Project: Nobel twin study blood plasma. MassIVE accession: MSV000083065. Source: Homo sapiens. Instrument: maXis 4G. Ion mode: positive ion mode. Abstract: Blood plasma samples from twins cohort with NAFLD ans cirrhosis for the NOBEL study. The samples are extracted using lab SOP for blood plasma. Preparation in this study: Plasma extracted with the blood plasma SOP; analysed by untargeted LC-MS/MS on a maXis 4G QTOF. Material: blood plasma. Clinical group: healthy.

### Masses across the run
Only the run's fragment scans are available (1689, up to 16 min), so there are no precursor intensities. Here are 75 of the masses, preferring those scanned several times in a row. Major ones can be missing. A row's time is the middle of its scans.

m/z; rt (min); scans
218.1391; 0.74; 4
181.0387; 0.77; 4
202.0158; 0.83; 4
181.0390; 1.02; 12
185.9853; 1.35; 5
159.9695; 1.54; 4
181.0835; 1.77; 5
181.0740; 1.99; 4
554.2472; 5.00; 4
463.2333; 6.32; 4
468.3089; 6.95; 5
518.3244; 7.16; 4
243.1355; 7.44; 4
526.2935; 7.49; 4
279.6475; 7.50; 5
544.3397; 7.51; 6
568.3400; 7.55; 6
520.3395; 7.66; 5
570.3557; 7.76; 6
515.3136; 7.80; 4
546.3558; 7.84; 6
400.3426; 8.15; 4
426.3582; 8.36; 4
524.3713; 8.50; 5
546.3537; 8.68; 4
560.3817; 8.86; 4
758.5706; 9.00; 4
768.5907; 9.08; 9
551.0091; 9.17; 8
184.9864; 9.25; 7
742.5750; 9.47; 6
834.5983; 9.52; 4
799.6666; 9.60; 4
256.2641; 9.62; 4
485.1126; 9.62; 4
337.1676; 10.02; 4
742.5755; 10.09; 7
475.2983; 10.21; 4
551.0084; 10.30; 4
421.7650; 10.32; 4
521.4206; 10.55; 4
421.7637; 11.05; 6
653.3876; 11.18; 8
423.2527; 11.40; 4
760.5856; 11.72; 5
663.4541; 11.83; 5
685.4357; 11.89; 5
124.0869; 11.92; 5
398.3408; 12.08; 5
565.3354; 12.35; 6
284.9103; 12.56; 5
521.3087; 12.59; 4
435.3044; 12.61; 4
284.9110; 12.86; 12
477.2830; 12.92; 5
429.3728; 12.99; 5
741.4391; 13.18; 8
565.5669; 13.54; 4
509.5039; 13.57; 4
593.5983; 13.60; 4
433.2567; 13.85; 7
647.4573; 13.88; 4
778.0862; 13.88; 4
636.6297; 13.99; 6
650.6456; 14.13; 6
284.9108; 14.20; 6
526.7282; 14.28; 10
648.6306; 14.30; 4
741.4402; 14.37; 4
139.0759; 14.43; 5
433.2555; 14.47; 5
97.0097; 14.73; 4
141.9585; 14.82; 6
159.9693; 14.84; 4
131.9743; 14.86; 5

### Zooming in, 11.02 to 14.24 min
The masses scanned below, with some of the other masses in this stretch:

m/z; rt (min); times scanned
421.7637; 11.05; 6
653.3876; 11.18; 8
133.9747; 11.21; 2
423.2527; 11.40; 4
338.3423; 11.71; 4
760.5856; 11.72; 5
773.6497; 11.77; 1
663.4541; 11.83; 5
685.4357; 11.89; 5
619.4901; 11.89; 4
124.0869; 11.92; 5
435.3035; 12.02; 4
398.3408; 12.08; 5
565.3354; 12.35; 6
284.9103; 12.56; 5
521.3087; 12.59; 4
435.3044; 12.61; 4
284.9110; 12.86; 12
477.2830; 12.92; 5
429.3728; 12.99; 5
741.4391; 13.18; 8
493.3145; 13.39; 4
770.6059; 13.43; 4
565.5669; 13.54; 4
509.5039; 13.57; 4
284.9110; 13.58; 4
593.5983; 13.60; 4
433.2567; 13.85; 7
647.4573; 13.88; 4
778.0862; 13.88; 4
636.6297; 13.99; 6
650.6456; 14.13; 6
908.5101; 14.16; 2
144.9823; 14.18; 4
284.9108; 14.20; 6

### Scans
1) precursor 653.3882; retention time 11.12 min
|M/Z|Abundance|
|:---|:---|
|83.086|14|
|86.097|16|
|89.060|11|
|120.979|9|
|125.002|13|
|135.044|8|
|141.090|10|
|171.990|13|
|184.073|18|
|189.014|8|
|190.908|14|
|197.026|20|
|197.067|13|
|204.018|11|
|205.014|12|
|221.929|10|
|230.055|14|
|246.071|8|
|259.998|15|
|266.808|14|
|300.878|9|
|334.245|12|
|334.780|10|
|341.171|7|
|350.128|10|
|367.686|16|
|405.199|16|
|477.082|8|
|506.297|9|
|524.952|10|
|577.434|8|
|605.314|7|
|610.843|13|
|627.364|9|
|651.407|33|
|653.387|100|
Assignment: No formula scored well. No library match.

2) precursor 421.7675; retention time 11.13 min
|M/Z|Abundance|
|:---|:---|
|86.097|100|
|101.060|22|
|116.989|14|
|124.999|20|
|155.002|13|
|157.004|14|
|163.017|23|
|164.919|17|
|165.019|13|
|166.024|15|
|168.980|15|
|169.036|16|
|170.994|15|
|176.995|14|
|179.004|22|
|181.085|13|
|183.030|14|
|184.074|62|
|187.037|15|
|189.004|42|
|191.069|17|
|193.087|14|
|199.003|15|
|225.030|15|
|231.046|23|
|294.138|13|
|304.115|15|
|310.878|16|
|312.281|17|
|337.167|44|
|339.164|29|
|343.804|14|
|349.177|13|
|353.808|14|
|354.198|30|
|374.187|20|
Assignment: No formula scored well. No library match.

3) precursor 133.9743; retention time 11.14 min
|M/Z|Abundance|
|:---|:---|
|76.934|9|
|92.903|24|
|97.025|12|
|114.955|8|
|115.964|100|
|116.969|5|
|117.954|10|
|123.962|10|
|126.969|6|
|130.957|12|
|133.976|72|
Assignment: Reads as inorganic or metal-containing ion. Estimated probability 0.80.

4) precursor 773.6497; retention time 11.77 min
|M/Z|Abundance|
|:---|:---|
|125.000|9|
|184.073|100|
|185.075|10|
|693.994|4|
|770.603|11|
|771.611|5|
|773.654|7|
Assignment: Fragments: 184.073 C5H15NO4P+, 125.000 C2H6O4P+. Level 3: SM 39:1;O2 | C44H89N2O6P | [M+H]+.

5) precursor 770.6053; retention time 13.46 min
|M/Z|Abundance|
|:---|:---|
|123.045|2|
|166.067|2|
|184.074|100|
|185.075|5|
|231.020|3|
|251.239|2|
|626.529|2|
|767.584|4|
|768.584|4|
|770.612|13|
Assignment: ether phosphatidylcholine; PC O-36:3; C44H84NO7P; [M+H]+.

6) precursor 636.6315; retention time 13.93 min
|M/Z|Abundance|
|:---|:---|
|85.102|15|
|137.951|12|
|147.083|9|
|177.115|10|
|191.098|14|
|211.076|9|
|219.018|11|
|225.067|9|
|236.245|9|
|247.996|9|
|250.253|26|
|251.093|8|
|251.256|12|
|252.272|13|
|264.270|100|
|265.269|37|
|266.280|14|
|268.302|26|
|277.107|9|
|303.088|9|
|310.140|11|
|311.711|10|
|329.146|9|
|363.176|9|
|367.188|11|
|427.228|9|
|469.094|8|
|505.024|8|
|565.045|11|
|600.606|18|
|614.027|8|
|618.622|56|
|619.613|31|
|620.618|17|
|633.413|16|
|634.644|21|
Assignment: Losses from the precursor: H2O to 618.622. Ion C41H82NO3+, likely [M+H]+ of C41H81NO3; structure open.

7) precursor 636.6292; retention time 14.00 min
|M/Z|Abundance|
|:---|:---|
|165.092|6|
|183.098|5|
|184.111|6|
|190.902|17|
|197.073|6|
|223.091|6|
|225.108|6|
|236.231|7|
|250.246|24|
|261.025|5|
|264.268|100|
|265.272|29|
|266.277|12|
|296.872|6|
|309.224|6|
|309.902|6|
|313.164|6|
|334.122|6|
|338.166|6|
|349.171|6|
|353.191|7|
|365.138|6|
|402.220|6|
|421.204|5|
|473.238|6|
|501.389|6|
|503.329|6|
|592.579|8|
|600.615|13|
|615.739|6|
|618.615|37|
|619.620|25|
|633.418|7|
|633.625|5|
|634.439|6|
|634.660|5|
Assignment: Losses from the precursor: H2O to 618.615. Assigned ions: 618.615 C41H80NO2+, 264.268 C18H34N+, 165.092 C10H13O2+. Ion C41H82NO3+, likely [M+H]+ of C41H81NO3; structure open. Estimated probability 0.91. Likely class: Sphingolipids.

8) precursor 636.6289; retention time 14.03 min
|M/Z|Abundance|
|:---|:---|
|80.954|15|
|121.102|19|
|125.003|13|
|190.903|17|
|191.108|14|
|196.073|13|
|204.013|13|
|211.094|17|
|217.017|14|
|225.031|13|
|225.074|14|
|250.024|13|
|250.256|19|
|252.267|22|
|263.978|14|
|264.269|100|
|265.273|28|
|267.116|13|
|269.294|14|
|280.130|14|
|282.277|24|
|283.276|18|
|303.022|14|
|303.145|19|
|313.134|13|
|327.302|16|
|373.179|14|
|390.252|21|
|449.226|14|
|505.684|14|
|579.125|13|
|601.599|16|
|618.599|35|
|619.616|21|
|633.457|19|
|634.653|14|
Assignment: Peaks explained: 264.269 C18H34N+, 252.267 C17H34N+, 121.102 C9H13+. [M+H]+ of Cer 18:1;O2/23:0, C41H81NO3 (rule-based lipid annotation). Double-bond positions are not determined.

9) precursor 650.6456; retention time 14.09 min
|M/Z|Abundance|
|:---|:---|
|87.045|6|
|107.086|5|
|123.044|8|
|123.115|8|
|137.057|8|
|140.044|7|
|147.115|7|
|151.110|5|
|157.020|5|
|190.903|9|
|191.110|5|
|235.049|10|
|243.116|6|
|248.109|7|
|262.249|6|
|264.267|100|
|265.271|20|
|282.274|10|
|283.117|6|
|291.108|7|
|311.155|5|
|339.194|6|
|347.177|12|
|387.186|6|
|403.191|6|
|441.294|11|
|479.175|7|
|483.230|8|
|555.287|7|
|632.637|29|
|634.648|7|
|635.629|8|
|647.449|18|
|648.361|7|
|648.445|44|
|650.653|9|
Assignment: Losses from the precursor: H2O to 632.637. Assigned product ions: 632.637 C42H82NO2+, 264.267 C18H34N+, 123.044 C7H7O2+, 107.086 C8H11+. Ion C42H84NO3+, likely [M+H]+ of C42H83NO3; structure open. Estimated probability 0.83. Likely class: Sphingolipids.

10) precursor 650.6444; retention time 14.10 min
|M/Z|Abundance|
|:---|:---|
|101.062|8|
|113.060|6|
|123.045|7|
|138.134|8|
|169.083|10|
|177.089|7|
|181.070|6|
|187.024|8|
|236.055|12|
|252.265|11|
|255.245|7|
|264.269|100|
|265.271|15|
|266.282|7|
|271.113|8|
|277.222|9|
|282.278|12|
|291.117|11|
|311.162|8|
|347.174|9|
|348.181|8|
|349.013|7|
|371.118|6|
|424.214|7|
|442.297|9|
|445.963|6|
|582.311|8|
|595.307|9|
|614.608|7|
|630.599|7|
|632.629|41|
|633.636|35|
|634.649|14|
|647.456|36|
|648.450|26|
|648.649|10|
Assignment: Fragments: 632.629 C42H82NO2+, 282.278 C18H36NO+, 264.269 C18H34N+, 123.045 C7H7O2+, 113.060 C6H9O2+. ceramide; Cer 18:1;O2/24:0; C42H83NO3; [M+H]+. Double-bond positions are not determined.

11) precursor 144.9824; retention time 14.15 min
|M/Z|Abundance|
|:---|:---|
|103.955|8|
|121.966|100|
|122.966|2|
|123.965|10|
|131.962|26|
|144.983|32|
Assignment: Reads as inorganic or metal-containing ion. Estimated probability 0.80.

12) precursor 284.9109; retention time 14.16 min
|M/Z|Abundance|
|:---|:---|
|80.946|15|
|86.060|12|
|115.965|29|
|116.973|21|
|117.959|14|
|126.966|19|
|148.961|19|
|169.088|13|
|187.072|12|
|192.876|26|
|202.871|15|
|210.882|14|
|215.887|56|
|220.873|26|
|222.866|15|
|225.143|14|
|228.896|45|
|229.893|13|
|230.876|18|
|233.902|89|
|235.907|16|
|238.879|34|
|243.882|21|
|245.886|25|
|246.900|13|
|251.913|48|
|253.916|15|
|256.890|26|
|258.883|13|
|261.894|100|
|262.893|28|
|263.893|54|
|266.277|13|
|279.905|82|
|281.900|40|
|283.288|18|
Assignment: Reads as inorganic or metal-containing ion. This scan alone may not settle the call. Estimated probability 0.77.

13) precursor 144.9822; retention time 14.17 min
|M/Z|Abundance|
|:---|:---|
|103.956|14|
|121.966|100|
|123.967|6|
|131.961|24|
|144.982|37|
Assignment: Reads as inorganic or metal-containing ion. This scan alone may not settle the call. Estimated probability 0.70.

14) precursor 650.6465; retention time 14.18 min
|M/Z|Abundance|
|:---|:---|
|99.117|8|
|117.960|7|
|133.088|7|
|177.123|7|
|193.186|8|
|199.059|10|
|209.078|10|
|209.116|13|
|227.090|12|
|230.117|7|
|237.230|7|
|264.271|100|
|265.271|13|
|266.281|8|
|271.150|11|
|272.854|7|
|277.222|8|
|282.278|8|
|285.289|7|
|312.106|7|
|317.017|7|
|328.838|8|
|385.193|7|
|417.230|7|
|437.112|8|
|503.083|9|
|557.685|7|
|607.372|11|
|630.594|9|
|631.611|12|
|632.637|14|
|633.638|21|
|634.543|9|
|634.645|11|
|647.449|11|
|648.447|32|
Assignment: Losses from the precursor: H2O to 632.637. Fragment formulas: 632.637 C42H82NO2+, 282.278 C18H36NO+, 99.117 C7H15+. Composition C42H84NO3+; not identified further.

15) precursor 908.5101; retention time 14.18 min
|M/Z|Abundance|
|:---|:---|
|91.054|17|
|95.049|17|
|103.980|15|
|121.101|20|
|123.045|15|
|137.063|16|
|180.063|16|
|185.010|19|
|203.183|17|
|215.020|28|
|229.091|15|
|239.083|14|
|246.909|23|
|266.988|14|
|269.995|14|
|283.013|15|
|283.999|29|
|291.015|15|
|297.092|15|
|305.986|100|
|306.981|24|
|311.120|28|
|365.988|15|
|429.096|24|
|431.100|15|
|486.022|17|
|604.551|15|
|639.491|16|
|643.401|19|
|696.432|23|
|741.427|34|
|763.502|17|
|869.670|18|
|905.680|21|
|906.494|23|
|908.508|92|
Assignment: No formula scored well. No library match.

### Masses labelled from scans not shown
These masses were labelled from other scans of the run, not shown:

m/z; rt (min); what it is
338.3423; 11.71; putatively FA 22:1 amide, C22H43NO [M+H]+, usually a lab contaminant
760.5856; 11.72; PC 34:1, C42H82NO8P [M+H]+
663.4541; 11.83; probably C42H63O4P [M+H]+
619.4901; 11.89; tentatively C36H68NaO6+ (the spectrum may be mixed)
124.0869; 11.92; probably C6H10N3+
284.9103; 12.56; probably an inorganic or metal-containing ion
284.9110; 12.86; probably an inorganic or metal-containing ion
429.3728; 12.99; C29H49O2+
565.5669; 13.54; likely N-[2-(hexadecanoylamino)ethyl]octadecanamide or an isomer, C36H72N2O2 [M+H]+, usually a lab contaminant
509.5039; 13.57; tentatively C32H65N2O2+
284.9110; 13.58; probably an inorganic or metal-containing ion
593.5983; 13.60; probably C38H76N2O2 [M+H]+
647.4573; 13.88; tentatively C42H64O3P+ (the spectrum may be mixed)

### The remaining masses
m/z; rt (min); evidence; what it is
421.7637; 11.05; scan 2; unlabelled
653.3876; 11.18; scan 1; unlabelled
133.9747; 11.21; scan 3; probably an inorganic or metal-containing ion
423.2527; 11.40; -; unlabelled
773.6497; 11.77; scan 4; SM 39:1;O2, C44H89N2O6P [M+H]+
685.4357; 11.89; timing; probably [M+Na]+ of the molecule that gives 663.4541 (C42H63O4P)
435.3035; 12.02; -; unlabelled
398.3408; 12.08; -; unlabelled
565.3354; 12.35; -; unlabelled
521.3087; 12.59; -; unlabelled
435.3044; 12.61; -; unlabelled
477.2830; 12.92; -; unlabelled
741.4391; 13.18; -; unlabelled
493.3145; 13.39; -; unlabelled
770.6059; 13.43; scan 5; PC O-36:3, C44H84NO7P [M+H]+
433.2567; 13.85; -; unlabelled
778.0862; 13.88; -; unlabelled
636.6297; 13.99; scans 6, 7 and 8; Cer 18:1;O2/23:0, C41H81NO3 [M+H]+
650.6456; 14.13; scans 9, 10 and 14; Cer 18:1;O2/24:0, C42H83NO3 [M+H]+
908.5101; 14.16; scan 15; unlabelled
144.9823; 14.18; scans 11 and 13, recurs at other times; probably an inorganic or metal-containing ion (perhaps background, or a peak's tail)
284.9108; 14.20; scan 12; probably an inorganic or metal-containing ion

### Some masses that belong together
- At 11.83 min, 2 masses probably come from one molecule, C42H63O4P: 663.4541 [M+H]+ and 685.4357 [M+Na]+.